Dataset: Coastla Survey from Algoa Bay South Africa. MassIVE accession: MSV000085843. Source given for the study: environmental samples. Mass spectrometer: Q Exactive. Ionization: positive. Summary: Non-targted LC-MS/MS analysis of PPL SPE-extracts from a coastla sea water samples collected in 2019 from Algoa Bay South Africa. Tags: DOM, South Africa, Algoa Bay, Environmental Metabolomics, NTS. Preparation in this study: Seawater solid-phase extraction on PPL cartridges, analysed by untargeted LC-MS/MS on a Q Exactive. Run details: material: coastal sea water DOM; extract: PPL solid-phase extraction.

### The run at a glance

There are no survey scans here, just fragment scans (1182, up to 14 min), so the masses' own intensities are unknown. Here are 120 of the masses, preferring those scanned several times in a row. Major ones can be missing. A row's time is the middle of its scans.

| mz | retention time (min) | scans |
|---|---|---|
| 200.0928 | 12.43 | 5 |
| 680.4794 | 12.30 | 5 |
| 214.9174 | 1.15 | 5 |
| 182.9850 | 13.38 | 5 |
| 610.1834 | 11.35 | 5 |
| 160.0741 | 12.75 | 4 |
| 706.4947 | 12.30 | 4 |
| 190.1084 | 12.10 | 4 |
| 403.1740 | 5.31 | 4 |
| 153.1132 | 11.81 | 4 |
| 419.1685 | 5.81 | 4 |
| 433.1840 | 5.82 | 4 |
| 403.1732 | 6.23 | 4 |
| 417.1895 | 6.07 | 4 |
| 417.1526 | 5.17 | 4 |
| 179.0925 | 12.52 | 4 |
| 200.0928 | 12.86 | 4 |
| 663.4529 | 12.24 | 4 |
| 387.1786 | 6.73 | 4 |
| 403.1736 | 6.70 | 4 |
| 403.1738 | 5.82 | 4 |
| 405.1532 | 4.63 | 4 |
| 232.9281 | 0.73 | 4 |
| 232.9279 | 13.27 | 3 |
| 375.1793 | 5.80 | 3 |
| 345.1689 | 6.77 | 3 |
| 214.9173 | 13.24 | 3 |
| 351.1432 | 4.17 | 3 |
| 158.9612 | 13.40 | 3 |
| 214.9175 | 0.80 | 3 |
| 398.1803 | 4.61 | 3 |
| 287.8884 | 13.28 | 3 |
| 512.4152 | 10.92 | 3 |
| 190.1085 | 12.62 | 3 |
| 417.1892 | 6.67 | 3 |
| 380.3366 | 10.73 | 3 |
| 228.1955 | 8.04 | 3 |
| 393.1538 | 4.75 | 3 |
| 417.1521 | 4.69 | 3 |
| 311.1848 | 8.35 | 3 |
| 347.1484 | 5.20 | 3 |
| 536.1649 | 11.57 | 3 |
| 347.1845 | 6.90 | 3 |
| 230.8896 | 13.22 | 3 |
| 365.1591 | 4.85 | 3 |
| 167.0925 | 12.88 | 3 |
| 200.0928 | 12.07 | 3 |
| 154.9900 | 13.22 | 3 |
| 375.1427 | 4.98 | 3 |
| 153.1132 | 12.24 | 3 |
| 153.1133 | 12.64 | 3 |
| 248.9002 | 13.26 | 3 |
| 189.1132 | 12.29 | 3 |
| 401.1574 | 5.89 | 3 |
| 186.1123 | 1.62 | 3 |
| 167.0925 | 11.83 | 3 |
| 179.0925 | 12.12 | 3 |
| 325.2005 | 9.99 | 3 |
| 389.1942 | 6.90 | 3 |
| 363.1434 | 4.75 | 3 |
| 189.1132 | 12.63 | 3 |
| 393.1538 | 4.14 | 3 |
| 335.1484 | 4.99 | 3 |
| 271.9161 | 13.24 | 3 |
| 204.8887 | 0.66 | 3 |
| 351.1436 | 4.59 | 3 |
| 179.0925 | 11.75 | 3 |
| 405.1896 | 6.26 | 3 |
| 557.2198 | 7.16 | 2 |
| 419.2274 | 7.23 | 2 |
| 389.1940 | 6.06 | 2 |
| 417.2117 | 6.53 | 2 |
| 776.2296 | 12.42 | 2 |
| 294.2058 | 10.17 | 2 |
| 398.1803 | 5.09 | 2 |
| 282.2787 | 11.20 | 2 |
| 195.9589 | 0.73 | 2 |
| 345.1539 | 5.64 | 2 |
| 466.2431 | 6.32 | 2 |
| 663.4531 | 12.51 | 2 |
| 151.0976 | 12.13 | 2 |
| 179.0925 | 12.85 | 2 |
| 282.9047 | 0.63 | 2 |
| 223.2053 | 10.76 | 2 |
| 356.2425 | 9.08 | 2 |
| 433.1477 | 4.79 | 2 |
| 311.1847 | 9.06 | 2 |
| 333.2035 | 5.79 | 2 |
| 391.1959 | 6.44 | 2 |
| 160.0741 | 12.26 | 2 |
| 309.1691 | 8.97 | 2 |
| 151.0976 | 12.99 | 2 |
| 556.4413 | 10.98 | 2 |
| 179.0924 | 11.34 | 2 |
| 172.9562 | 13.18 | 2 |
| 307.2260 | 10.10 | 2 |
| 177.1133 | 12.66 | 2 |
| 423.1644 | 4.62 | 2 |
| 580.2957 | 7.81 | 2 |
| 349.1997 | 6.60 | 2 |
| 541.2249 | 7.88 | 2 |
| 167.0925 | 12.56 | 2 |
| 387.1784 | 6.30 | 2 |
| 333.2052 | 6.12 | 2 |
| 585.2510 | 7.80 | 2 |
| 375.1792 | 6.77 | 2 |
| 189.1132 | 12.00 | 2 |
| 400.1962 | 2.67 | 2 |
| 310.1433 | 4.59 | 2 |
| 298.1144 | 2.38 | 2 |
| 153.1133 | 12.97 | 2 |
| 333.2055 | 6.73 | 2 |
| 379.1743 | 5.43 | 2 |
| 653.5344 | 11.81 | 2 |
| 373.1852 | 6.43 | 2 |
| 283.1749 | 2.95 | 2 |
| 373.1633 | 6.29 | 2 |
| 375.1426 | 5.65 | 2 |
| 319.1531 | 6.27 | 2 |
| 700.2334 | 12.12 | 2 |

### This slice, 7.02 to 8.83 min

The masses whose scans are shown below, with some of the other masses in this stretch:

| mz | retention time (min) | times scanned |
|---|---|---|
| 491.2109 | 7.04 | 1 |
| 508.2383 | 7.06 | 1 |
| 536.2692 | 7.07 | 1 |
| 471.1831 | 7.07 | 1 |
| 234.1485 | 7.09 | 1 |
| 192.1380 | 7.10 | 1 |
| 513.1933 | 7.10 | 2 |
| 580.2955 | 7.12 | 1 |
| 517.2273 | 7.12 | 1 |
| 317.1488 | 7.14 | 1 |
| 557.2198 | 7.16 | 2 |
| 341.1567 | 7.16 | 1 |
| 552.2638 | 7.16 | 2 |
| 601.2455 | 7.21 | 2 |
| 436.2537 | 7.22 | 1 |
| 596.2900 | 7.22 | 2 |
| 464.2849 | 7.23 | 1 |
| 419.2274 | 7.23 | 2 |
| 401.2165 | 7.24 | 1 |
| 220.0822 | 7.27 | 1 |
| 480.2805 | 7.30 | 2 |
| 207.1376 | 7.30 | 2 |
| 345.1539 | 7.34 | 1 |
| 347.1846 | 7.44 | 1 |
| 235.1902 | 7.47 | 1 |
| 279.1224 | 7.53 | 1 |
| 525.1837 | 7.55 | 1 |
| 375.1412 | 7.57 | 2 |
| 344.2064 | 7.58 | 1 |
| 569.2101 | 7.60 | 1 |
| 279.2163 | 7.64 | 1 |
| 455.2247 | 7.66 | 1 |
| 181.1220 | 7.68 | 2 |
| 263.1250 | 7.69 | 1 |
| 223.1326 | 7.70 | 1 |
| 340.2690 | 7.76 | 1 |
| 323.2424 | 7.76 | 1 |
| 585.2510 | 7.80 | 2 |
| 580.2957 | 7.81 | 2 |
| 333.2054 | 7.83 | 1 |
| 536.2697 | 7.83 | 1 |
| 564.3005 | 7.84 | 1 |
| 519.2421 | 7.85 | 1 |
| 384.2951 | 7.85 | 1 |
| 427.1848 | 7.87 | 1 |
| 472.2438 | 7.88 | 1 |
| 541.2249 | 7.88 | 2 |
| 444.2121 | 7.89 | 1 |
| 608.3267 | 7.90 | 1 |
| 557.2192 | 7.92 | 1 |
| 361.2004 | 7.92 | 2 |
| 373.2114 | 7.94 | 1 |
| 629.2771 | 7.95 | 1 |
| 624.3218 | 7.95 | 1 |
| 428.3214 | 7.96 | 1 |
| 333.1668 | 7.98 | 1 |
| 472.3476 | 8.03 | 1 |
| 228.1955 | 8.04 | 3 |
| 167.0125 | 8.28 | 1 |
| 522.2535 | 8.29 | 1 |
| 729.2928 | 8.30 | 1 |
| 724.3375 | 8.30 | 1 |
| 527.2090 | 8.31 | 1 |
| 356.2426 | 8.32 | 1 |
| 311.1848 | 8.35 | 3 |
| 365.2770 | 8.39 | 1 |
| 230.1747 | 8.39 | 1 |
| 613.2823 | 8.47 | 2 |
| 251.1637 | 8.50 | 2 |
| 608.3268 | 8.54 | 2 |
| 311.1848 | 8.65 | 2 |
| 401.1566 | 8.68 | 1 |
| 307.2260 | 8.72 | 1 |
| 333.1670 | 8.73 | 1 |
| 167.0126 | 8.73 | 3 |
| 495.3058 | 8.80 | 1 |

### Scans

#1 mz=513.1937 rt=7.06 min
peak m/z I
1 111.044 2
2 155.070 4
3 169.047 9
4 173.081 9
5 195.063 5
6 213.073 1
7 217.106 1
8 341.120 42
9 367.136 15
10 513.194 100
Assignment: Ion C22H34NaO12+, likely [M+Na]+ of C22H34O12; structure open. Class: Carboxylic acids and derivatives.
Chance of each structure for C22H34O12 [M+Na]+: O=C(O)CCCCC(=O)OCCOC(=O)CCCCC(=O)OCCOC(=O)CCCCC(=O)O (in silico) 0.17 | none of these 0.83
Peak formulas, by exact mass: 513.194 C22H34NaO12+ precursor | 367.136 C16H24NaO8+ | 341.120 C14H22NaO8+ | 195.063 C8H12NaO4+ | 173.081 C8H13O4+ | 169.047 C6H10NaO4+ | 155.070 C8H11O3+

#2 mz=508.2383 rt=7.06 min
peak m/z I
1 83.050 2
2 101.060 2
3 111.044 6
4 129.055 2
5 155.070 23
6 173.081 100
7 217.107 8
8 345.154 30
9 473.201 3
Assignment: Comes out with scan 1, and the two masses fit one molecule, C22H34O12, as [M+Na]+ there and [M+NH4]+ here. The ion is then C22H38NO12+.
Chance of each structure for C22H34O12 [M+NH4]+: O=C(O)CCCCC(=O)OCCOC(=O)CCCCC(=O)OCCOC(=O)CCCCC(=O)O (in silico) 0.19 | bis[2-[2-(4-oxobutanoyloxy)ethoxy]ethyl] hexanedioate, O=CCCC(=O)OCCOCCOC(=O)CCCCC(=O)OCCOCCOC(=O)CCC=O 0.03 | none of these 0.78
Peak formulas, by exact mass: 345.154 C16H25O8+ | 217.107 C10H17O5+ | 173.081 C8H13O4+ | 155.070 C8H11O3+ | 111.044 C6H7O2+

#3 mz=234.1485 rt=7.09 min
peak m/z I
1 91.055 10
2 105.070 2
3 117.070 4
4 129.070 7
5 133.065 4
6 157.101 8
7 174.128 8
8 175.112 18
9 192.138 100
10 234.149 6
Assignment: Ion formula C14H20NO2+; adduct and structure open.
Peak formulas, by exact mass: 234.149 C14H20NO2+ precursor | 192.138 C12H18NO+ (loss of C2H2O) | 175.112 C12H15O+ (loss of C2H5NO) | 174.128 C12H16N+ (loss of C2H4O2) | 157.101 C12H13+ (loss of C2H7NO2) | 133.065 C9H9O+ | 129.070 C10H9+ | 91.055 C7H7+

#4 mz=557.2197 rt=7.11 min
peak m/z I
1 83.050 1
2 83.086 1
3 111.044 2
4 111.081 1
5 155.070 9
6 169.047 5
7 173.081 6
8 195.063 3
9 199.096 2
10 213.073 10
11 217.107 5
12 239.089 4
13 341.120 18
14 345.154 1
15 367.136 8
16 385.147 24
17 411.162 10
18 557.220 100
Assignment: Ion C24H38NaO13+, likely [M+Na]+ of C24H38O13; structure open.
Chance of each structure for C24H38O13 [M+Na]+: O=C(O)CCCCC(=O)OCCOC(=O)CCCCC(=O)OCCOC(=O)CCCCC(=O)OCCO (in silico) 0.17 | none of these 0.83
Peak formulas, by exact mass: 557.220 C24H38NaO13+ precursor | 411.162 C18H28NaO9+ | 385.147 C16H26NaO9+ | 367.136 C16H24NaO8+ | 341.120 C14H22NaO8+ | 239.089 C10H16NaO5+ | 217.107 C10H17O5+ | 213.073 C8H14NaO5+ | 199.096 C10H15O4+ | 195.063 C8H12NaO4+ | 173.081 C8H13O4+ | 169.047 C6H10NaO4+ | 155.070 C8H11O3+ | 111.044 C6H7O2+ | 83.086 C6H11+

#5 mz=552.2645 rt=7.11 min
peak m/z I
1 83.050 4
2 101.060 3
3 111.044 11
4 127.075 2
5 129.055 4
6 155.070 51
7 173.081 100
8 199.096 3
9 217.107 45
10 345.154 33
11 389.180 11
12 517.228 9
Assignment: Comes out with scan 4, and together they fit one molecule, C24H38O13, as [M+Na]+ there and [M+NH4]+ here. So this ion is probably C24H42NO13+.
Chance of each structure for C24H38O13 [M+NH4]+: O=C(O)CCCCC(=O)OCCOC(=O)CCCCC(=O)OCCOC(=O)CCCCC(=O)OCCO (in silico) 0.08 | O=C(O)CCCCC(=O)OCCOCCOC(=O)CCCCC(=O)OCCOC(=O)CCCCC(=O)O (in silico) 0.03 | none of these 0.89
Peak formulas, by exact mass: 517.228 C24H37O12+ (loss of H2O + NH3) | 389.180 C18H29O9+ | 345.154 C16H25O8+ | 217.107 C10H17O5+ | 173.081 C8H13O4+ | 155.070 C8H11O3+ | 129.055 C6H9O3+ | 111.044 C6H7O2+ | 83.050 C5H7O+

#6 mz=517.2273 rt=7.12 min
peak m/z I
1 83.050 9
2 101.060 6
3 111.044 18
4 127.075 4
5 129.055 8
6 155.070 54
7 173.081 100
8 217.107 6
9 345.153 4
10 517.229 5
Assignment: Elutes with scan 4, and the two masses fit one molecule, C24H38O13, as [M+Na]+ there and [M+H-H2O]+ here. So this ion is probably C24H37O12+.
Peak formulas, by exact mass: 517.229 C24H37O12+ precursor | 217.107 C10H17O5+ | 173.081 C8H13O4+ | 155.070 C8H11O3+ | 129.055 C6H9O3+ | 127.075 C7H11O2+ | 111.044 C6H7O2+ | 101.060 C5H9O2+ | 83.050 C5H7O+

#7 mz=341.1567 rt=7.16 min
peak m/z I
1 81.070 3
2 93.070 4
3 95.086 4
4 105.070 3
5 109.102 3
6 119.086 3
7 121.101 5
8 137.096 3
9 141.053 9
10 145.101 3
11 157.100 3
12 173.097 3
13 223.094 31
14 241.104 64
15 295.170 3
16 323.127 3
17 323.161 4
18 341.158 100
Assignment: Ion C15H26NaO7+, likely [M+Na]+ of C15H26O7; structure open.
Peak formulas, by exact mass: 341.158 C15H26NaO7+ precursor | 241.104 C10H18NaO5+ | 223.094 C10H16NaO4+ | 173.097 C12H13O+ | 145.101 C11H13+ | 141.053 C5H10NaO3+ | 137.096 C9H13O+ | 121.101 C9H13+ | 119.086 C9H11+ | 109.102 C8H13+ | 105.070 C8H9+ | 95.086 C7H11+ | 93.070 C7H9+ | 81.070 C6H9+

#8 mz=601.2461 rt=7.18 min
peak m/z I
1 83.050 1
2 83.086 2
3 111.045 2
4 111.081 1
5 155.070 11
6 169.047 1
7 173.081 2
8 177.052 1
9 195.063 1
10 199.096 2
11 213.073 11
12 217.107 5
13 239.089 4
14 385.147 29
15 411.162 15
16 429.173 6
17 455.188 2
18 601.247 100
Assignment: Ion C26H42NaO14+, likely [M+Na]+ of C26H42O14; structure open.
Chance of each structure for C26H42O14 [M+Na]+: O=C(O)CCCCC(=O)OCCOCCOC(=O)CCCCC(=O)OCCOCCOC(=O)CCCCC(=O)O (in silico) 0.09 | O=C(CCCCC(=O)OCCOC(=O)CCCCC(=O)OCCOC(=O)CCCCC(=O)OCCO)OCCO (in silico) 0.03 | none of these 0.88
Peak formulas, by exact mass: 601.247 C26H42NaO14+ precursor | 429.173 C18H30NaO10+ | 411.162 C18H28NaO9+ | 385.147 C16H26NaO9+ | 239.089 C10H16NaO5+ | 217.107 C10H17O5+ | 213.073 C8H14NaO5+ | 173.081 C8H13O4+ | 155.070 C8H11O3+ | 111.045 C6H7O2+ | 83.086 C6H11+

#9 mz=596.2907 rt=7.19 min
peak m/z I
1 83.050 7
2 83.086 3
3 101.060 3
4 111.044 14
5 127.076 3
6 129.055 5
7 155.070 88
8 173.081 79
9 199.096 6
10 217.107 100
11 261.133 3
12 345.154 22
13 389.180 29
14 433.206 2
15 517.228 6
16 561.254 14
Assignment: Appears at about the same time as scan 8, and the two masses fit one molecule, C26H42O14, as [M+Na]+ there and [M+NH4]+ here. That would make the ion C26H46NO14+.
Chance of each structure for C26H42O14 [M+NH4]+: O=C(O)CCCCC(=O)OCCOCCOC(=O)CCCCC(=O)OCCOCCOC(=O)CCCCC(=O)O (in silico) 0.19 | none of these 0.81
Peak formulas, by exact mass: 561.254 C26H41O13+ (loss of H2O + NH3) | 517.228 C24H37O12+ | 389.180 C18H29O9+ | 345.154 C16H25O8+ | 217.107 C10H17O5+ | 199.096 C10H15O4+ | 173.081 C8H13O4+ | 155.070 C8H11O3+ | 129.055 C6H9O3+ | 111.044 C6H7O2+ | 83.050 C5H7O+

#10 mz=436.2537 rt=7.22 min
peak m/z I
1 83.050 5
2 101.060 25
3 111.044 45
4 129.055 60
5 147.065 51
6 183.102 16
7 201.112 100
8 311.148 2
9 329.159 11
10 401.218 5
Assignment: [M+NH4]+ of C20H34O9, probably (AA-BD)2 linear, O=C(O)CCCCC(=O)OCCCCOC(=O)CCCCC(=O)OCCCCO.
Chance of each structure for C20H34O9 [M+NH4]+: (AA-BD)2 linear, O=C(O)CCCCC(=O)OCCCCOC(=O)CCCCC(=O)OCCCCO 0.82 | none of these 0.18
Peak formulas, by exact mass: 401.218 C20H33O8+ (loss of H2O + NH3) | 201.112 C10H17O4+ | 183.102 C10H15O3+ | 147.065 C6H11O4+ (*OC(=O)CCCCC(=O)O) | 129.055 C6H9O3+ | 111.044 C6H7O2+ | 101.060 C5H9O2+ (*CCCCC(=O)O) | 83.050 C5H7O+

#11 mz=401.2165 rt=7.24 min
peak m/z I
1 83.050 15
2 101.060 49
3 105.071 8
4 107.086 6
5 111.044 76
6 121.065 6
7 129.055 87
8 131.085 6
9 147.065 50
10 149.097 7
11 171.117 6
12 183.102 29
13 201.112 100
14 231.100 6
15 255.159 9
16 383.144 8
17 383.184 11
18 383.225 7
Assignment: Comes out with scan 10, and together they fit one molecule, C20H34O9, as [M+NH4]+ there and [M+H-H2O]+ here. So this ion is probably C20H33O8+.
Peak formulas, by exact mass: 255.159 C14H23O4+ | 201.112 C10H17O4+ | 183.102 C10H15O3+ | 171.117 C13H15+ | 149.097 C10H13O+ | 147.065 C6H11O4+ | 131.085 C10H11+ | 129.055 C6H9O3+ | 121.065 C8H9O+ | 111.044 C6H7O2+ | 107.086 C8H11+ | 105.071 C8H9+ | 101.060 C5H9O2+ | 83.050 C5H7O+

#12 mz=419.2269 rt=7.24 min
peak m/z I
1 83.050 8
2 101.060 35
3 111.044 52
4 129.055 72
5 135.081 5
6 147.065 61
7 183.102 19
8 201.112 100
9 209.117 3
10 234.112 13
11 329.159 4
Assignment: Appears at about the same time as scan 10, and together they fit one molecule, C20H34O9, as [M+NH4]+ there and [M+H]+ here. C20H34O9, [M+H]+: (AA-BD)2 linear or an isomer (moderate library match). C(CCCC(=O)OCCCCOC(=O)CCCCC(=O)OCCCCO)C(=O)O.
Peak formulas, by exact mass: 329.159 C16H25O7+ (loss of C4H10O2) | 201.112 C10H17O4+ | 183.102 C10H15O3+ | 147.065 C6H11O4+ | 129.055 C6H9O3+ | 111.044 C6H7O2+ | 101.060 C5H9O2+ | 83.050 C5H7O+

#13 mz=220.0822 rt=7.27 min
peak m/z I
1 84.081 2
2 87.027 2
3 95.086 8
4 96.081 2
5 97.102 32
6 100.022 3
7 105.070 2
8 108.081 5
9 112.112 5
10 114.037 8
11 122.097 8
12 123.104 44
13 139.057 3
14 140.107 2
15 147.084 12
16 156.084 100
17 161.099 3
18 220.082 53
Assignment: C9H17NOS2, [M+H]+: 7-Methylsulfinylheptyl isothiocyanate or an isomer (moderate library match). S(C)(=O)CCCCCCCN=C=S.
Peak formulas, by exact mass: 220.082 C9H18NOS2+ precursor | 156.084 C8H14NS+ (loss of CH4OS) | 147.084 C7H15OS+ (loss of C2H3NS) | 122.097 C8H12N+ | 114.037 C5H8NS+ | 112.112 C7H14N+ | 108.081 C7H10N+ | 100.022 C4H6NS+ | 97.102 C7H13+ | 95.086 C7H11+

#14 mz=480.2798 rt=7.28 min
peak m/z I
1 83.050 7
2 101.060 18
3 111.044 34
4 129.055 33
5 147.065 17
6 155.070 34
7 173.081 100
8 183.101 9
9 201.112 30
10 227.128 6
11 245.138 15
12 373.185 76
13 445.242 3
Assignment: Ion C22H42NO10+, likely [M+NH4]+ of C22H38O10; structure open.
Peak formulas, by exact mass: 245.138 C12H21O5+ | 227.128 C12H19O4+ | 201.112 C10H17O4+ | 183.101 C10H15O3+ | 173.081 C8H13O4+ | 155.070 C8H11O3+ | 147.065 C6H11O4+ | 129.055 C6H9O3+ | 111.044 C6H7O2+ | 101.060 C5H9O2+ | 83.050 C5H7O+

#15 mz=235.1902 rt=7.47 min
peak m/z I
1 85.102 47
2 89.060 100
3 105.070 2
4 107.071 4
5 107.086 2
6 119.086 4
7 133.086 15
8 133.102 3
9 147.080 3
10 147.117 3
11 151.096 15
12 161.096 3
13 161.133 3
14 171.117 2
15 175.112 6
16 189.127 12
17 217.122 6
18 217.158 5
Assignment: Ion C12H27O4+, likely [M+H]+ of C12H26O4; structure open.
Chance of each structure for C12H26O4 [M+H]+: 2-[2-(2-hexoxyethoxy)ethoxy]ethanol, CCCCCCOCCOCCOCCO 0.24 | none of these 0.76
Peak formulas, by exact mass: 151.096 C6H15O4+ (loss of C6H12) | 133.086 C6H13O3+ | 119.086 C9H11+ | 107.071 C4H11O3+ | 89.060 C4H9O2+ | 85.102 C6H13+

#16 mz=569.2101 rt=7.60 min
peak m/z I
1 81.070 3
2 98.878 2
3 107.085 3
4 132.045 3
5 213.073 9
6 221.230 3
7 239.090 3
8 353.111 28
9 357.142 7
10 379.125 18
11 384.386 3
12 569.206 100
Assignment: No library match. Candidate ion formulas, none certain: C27H34N2NaO10+ 0.34. By mass alone: 81.070 C6H9+.

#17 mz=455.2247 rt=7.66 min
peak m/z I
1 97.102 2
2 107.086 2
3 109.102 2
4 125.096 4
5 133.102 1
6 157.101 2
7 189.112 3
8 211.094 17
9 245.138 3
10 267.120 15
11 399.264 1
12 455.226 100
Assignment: Tentative composition C21H36NaO9+.
Peak formulas, by exact mass: 455.226 C21H36NaO9+ precursor | 267.120 C12H20NaO5+ | 245.138 C12H21O5+ | 211.094 C9H16NaO4+ | 189.112 C9H17O4+ | 157.101 C12H13+ | 133.102 C10H13+ | 125.096 C8H13O+ | 109.102 C8H13+ | 107.086 C8H11+ | 97.102 C7H13+

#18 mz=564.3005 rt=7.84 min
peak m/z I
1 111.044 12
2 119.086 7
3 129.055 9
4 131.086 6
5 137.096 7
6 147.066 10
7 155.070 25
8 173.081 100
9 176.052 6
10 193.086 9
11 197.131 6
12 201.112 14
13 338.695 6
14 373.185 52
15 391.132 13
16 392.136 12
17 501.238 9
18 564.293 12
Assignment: Tentative composition C26H46NO12+.
Peak formulas, by exact mass: 373.185 C18H29O8+ | 201.112 C10H17O4+ | 193.086 C11H13O3+ | 173.081 C8H13O4+ | 155.070 C8H11O3+ | 147.066 C6H11O4+ | 137.096 C9H13O+ | 131.086 C10H11+ | 129.055 C6H9O3+ | 119.086 C9H11+ | 111.044 C6H7O2+

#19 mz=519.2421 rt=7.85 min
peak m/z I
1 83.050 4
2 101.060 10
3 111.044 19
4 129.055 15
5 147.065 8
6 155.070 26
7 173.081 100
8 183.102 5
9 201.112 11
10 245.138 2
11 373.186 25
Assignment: Ion C24H39O12+, likely [M+H]+ of C24H38O12; structure open.
Peak formulas, by exact mass: 373.186 C18H29O8+ | 201.112 C10H17O4+ | 183.102 C10H15O3+ | 173.081 C8H13O4+ | 155.070 C8H11O3+ | 147.065 C6H11O4+ | 129.055 C6H9O3+ | 111.044 C6H7O2+ | 101.060 C5H9O2+ | 83.050 C5H7O+

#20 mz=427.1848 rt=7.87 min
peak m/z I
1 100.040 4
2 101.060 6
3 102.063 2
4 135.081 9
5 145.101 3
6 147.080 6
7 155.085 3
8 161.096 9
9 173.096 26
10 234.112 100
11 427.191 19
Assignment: Tentatively CC(C)(c1ccc(OCC2CNC(=O)O2)cc1)c1ccc(OCC2CNC(=O)O2)cc1 (C23H26N2O6, [M+H]+).
Chance of each structure for C23H26N2O6 [M+H]+: CC(C)(c1ccc(OCC2CNC(=O)O2)cc1)c1ccc(OCC2CNC(=O)O2)cc1 0.56 | none of these 0.44
Peak formulas, by exact mass: 427.191 C23H27N2O6+ precursor | 234.112 C13H16NO3+ | 173.096 C12H13O+ | 161.096 C11H13O+ | 147.080 C10H11O+ | 135.081 C9H11O+ | 101.060 C5H9O2+

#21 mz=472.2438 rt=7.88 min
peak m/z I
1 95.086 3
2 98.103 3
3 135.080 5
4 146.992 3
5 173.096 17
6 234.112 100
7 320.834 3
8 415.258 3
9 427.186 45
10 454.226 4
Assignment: Ion C25H34N3O6+, likely [M+H]+ of C25H33N3O6; structure open.
Peak formulas, by exact mass: 427.186 C23H27N2O6+ (loss of C2H7N) | 234.112 C13H16NO3+ | 173.096 C12H13O+ | 135.080 C9H11O+

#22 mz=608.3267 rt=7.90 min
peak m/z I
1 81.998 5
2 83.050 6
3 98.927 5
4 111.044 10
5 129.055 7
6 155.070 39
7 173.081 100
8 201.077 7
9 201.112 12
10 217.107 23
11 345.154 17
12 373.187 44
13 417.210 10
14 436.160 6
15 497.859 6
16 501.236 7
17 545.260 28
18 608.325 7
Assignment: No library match. No confident formula. By mass alone: 129.055 C6H9O3+, 111.044 C6H7O2+, 83.050 C5H7O+.

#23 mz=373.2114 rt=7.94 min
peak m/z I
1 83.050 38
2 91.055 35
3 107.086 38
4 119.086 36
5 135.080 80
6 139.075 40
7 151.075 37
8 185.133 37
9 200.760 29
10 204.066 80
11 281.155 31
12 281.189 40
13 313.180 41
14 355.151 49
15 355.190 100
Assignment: Tentative composition C21H29N2O4+.
Peak formulas, by exact mass: 313.180 C20H25O3+ (loss of CH4N2O) | 281.155 C19H21O2+ (loss of C2H8N2O2) | 204.066 C11H10NO3+ | 185.133 C14H17+ | 151.075 C9H11O2+ | 139.075 C8H11O2+ | 135.080 C9H11O+ | 119.086 C9H11+ | 107.086 C8H11+ | 91.055 C7H7+ | 83.050 C5H7O+

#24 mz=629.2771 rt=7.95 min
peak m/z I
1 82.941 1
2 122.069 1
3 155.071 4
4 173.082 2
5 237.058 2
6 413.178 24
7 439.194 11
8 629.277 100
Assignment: Ion C28H46NaO14+, likely [M+Na]+ of C28H46O14; structure open. This ion alone may not settle the call.
Peak formulas, by exact mass: 629.277 C28H46NaO14+ precursor | 439.194 C20H32NaO9+ | 413.178 C18H30NaO9+ | 237.058 C6H14NaO8+ | 173.082 C8H13O4+ | 155.071 C8H11O3+

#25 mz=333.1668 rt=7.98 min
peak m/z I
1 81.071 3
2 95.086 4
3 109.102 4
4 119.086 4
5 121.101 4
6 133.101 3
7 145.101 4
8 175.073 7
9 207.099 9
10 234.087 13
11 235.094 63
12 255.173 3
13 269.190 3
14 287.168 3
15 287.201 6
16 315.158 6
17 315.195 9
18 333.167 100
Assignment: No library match. Candidate ion formulas, none certain: C17H26NaO5+ 0.25. By mass alone: 145.101 C11H13+, 133.101 C10H13+, 121.101 C9H13+, 119.086 C9H11+, 109.102 C8H13+, 95.086 C7H11+, 81.071 C6H9+.

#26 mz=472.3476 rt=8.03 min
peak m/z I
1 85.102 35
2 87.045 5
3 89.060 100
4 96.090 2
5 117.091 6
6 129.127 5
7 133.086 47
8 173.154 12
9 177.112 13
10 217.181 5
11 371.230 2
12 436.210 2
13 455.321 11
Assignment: Tentatively CCCCCCOCCOCCOCCOCCOCCOCCOCCOCCO (C22H46O9, [M+NH4]+).
Chance of each structure for C22H46O9 [M+NH4]+: CCCCCCOCCOCCOCCOCCOCCOCCOCCOCCO 0.59 | CCC(C)CCOCCOCCOCCOCCOCCOCCOCCOCCO 0.08 | none of these 0.33
Peak formulas, by exact mass: 455.321 C22H47O9+ (loss of NH3) | 217.181 C12H25O3+ | 177.112 C8H17O4+ | 173.154 C10H21O2+ | 133.086 C6H13O3+ | 129.127 C8H17O+ | 117.091 C6H13O2+ | 89.060 C4H9O2+ | 87.045 C4H7O2+ | 85.102 C6H13+

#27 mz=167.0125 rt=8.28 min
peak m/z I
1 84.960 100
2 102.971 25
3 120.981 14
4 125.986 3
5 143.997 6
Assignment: Likely inorganic or metal-containing ion.

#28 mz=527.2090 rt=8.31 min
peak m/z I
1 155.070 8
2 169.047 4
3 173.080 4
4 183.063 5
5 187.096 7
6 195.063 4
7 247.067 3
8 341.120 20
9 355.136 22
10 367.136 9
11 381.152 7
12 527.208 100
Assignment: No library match. No confident formula. Mass differences fit C6H10O4 to 381.152.

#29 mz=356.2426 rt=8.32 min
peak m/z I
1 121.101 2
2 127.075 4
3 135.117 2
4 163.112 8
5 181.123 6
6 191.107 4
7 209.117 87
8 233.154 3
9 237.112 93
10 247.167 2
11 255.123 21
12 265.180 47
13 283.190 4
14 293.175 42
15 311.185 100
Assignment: Ion C19H34NO5+, likely [M+NH4]+ of C19H30O5; structure open.
Peak formulas, by exact mass: 311.185 C17H27O5+ (loss of C2H7N) | 293.175 C17H25O4+ | 283.190 C16H27O4+ (loss of C3H7NO) | 265.180 C16H25O3+ (loss of C3H9NO2) | 255.123 C13H19O5+ | 209.117 C12H17O3+ | 191.107 C12H15O2+ | 181.123 C11H17O2+ | 163.112 C11H15O+

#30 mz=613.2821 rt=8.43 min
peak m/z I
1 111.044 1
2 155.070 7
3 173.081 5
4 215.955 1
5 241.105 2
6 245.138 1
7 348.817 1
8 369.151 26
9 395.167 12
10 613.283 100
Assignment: Ion C28H46NaO13+, likely [M+Na]+ of C28H46O13; structure open.
Peak formulas, by exact mass: 613.283 C28H46NaO13+ precursor | 395.167 C18H28NaO8+ | 369.151 C16H26NaO8+ | 245.138 C12H21O5+ | 241.105 C10H18NaO5+ | 173.081 C8H13O4+ | 155.070 C8H11O3+ | 111.044 C6H7O2+

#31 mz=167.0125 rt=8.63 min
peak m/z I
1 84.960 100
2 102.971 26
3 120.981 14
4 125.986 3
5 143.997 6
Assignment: Likely inorganic or metal-containing ion.

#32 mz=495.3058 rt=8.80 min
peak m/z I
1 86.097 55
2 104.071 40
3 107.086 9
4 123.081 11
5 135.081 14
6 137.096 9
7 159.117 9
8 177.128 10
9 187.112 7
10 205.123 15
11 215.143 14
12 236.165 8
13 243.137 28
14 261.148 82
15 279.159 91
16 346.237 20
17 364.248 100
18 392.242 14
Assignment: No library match. Candidate ion formulas, none certain: C26H43N2O7+ 0.85. Top candidate: [M+H]+ of C26H42N2O7. If C26H43N2O7+: assigned ions: 392.242 C22H34NO5+, 364.248 C21H34NO4+, 346.237 C21H32NO3+, 279.159 C16H23O4+, 261.148 C16H21O3+, 236.165 C14H22NO2+, 215.143 C15H19O+, 205.123 C13H17O2+, 187.112 C13H15O+, 177.128 C12H17O+, 159.117 C12H15+, 137.096 C9H13O+, 135.081 C9H11O+, 123.081 C8H11O+, 107.086 C8H11+, 104.071 C4H10NO2+, 86.097 C5H12N+.

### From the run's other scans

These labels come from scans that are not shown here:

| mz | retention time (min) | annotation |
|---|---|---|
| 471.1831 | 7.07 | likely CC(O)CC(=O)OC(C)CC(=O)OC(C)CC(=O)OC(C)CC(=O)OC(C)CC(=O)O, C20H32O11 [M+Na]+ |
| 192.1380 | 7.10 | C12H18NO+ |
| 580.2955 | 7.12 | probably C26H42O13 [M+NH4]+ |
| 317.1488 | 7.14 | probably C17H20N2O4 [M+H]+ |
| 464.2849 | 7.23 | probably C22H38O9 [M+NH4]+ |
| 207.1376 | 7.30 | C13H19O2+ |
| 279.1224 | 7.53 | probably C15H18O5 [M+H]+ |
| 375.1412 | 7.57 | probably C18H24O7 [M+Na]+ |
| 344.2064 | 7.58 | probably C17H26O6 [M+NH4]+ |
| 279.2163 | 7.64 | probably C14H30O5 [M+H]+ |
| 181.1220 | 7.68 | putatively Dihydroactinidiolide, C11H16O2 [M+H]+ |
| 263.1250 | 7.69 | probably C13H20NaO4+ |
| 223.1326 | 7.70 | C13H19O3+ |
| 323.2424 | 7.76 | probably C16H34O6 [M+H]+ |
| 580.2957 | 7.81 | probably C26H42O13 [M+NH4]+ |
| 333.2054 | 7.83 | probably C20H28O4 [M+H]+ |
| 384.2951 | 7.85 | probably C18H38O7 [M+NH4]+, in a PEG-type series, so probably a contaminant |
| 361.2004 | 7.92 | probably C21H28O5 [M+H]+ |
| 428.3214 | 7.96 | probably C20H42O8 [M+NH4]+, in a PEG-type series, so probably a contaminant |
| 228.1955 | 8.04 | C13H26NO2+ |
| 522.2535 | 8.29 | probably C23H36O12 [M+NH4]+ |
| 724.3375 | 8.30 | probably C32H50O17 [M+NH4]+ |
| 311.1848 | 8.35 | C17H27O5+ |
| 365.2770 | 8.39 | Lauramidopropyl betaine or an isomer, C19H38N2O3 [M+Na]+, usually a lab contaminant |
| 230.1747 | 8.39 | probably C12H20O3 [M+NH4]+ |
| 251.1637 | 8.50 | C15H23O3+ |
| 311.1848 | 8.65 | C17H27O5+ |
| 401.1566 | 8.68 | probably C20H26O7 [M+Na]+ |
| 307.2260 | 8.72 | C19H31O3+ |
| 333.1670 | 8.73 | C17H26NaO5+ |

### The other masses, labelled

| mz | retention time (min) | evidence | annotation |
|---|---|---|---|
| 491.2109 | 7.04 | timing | probably [M+H]+ of the molecule that gives 508.2383 (C22H34O12) |
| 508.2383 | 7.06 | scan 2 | probably C22H34O12 [M+NH4]+ |
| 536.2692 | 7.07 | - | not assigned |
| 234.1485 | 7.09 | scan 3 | C14H20NO2+ |
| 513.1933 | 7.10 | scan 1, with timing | probably [M+Na]+ of the molecule that gives 508.2383 (C22H34O12) |
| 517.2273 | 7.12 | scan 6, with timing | probably [M+H-H2O]+ of the molecule that gives 552.2638 (C24H38O13) |
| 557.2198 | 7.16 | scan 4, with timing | probably [M+Na]+ of the molecule that gives 552.2638 (C24H38O13) |
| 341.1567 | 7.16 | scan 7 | probably C15H26O7 [M+Na]+ |
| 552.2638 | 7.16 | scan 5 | probably C24H38O13 [M+NH4]+ |
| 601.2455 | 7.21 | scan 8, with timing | probably [M+Na]+ of the molecule that gives 596.2900 (C26H42O14) |
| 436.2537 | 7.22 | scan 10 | likely (AA-BD)2 linear, C20H34O9 [M+NH4]+, usually a lab contaminant |
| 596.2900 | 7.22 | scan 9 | probably C26H42O14 [M+NH4]+ |
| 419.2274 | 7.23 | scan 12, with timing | probably [M+H]+ of the molecule that gives 436.2537 (likely (AA-BD)2 linear), usually a lab contaminant |
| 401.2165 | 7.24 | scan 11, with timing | probably [M+H-H2O]+ of the molecule that gives 436.2537 (likely (AA-BD)2 linear), usually a lab contaminant |
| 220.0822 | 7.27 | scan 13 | tentatively 7-Methylsulfinylheptyl isothiocyanate or an isomer, C9H17NOS2 [M+H]+ |
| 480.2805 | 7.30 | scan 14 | probably C22H38O10 [M+NH4]+ |
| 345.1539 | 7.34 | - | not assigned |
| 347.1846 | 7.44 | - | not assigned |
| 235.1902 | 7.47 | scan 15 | probably C12H26O4 [M+H]+ |
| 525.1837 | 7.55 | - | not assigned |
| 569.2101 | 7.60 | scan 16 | not assigned |
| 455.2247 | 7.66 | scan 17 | tentatively C21H36NaO9+ |
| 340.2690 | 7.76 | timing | probably [M+NH4]+ of the molecule that gives 323.2424 (C16H34O6) |
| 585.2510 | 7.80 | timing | probably [M+Na]+ of the molecule that gives 580.2957 (C26H42O13) |
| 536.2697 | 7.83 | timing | probably [M+NH4]+ of the molecule that gives 519.2421 (C24H38O12) |
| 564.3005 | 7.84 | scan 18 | tentatively C26H46NO12+ |
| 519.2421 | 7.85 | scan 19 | probably C24H38O12 [M+H]+ |
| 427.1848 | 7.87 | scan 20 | tentatively CC(C)(c1ccc(OCC2CNC(=O)O2)cc1)c1ccc(OCC2CNC(=O)O2)cc1, C23H26N2O6 [M+H]+, usually a lab contaminant |
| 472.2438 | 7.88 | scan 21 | probably C25H33N3O6 [M+H]+ |
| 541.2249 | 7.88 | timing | probably [M+Na]+ of the molecule that gives 519.2421 (C24H38O12) |
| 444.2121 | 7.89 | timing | probably [M+NH4]+ of the molecule that gives 427.1848 (C23H26N2O6), usually a lab contaminant |
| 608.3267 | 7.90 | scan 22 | not assigned |
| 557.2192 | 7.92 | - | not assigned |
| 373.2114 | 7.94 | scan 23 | tentatively C21H29N2O4+ |
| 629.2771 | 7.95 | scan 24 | probably C28H46O14 [M+Na]+ |
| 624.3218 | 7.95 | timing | probably [M+NH4]+ of the molecule that gives 629.2771 (C28H46O14) |
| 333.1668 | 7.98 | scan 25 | not assigned |
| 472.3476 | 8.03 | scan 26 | tentatively CCCCCCOCCOCCOCCOCCOCCOCCOCCOCCO, C22H46O9 [M+NH4]+, usually a lab contaminant |
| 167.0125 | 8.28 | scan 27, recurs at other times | probably an inorganic or metal-containing ion (perhaps background, or a peak's tail) |
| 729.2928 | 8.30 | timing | probably [M+Na]+ of the molecule that gives 724.3375 (C32H50O17) |
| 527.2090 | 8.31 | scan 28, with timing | probably [M+Na]+ of the molecule that gives 522.2535 (C23H36O12) |
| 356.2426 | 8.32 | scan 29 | probably C19H30O5 [M+NH4]+ |
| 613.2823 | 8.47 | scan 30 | probably C28H46O13 [M+Na]+ |
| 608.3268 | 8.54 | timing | probably [M+NH4]+ of the molecule that gives 613.2823 (C28H46O13) |
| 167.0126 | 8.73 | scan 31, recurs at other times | probably an inorganic or metal-containing ion (perhaps background, or a peak's tail) |
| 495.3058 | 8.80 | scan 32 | not assigned |

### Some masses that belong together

- At 7.06 min, 3 masses probably come from one molecule, C22H34O12: 508.2383 [M+NH4]+, 491.2109 [M+H]+ and 513.1933 [M+Na]+.
- At 7.16 min, 3 masses probably come from one molecule, C24H38O13: 552.2638 [M+NH4]+, 557.2198 [M+Na]+ and 517.2273 [M+H-H2O]+.
- At 7.22 min, 3 masses probably come from one molecule, likely (AA-BD)2 linear (C20H34O9), usually a lab contaminant: 436.2537 [M+NH4]+, 419.2274 [M+H]+ and 401.2165 [M+H-H2O]+.
- At 7.22 min, 2 masses probably come from one molecule, C26H42O14: 596.2900 [M+NH4]+ and 601.2455 [M+Na]+.
- At 7.76 min, 2 masses probably come from one molecule, C16H34O6: 323.2424 [M+H]+ and 340.2690 [M+NH4]+.
- At 7.81 min, 2 masses probably come from one molecule, C26H42O13: 580.2957 [M+NH4]+ and 585.2510 [M+Na]+.
- At 7.85 min, 3 masses probably come from one molecule, C24H38O12: 519.2421 [M+H]+, 541.2249 [M+Na]+ and 536.2697 [M+NH4]+.
- At 7.87 min, 2 masses probably come from one molecule, tentatively CC(C)(c1ccc(OCC2CNC(=O)O2)cc1)c1ccc(OCC2CNC(=O)O2)cc1 (C23H26N2O6), usually a lab contaminant: 427.1848 [M+H]+ and 444.2121 [M+NH4]+.
- At 7.95 min, 2 masses probably come from one molecule, C28H46O14: 629.2771 [M+Na]+ and 624.3218 [M+NH4]+.
- At 8.29 min, 2 masses probably come from one molecule, C23H36O12: 522.2535 [M+NH4]+ and 527.2090 [M+Na]+.
- At 8.30 min, 2 masses probably come from one molecule, C32H50O17: 724.3375 [M+NH4]+ and 729.2928 [M+Na]+.
- At 8.47 min, 2 masses probably come from one molecule, C28H46O13: 613.2823 [M+Na]+ and 608.3268 [M+NH4]+.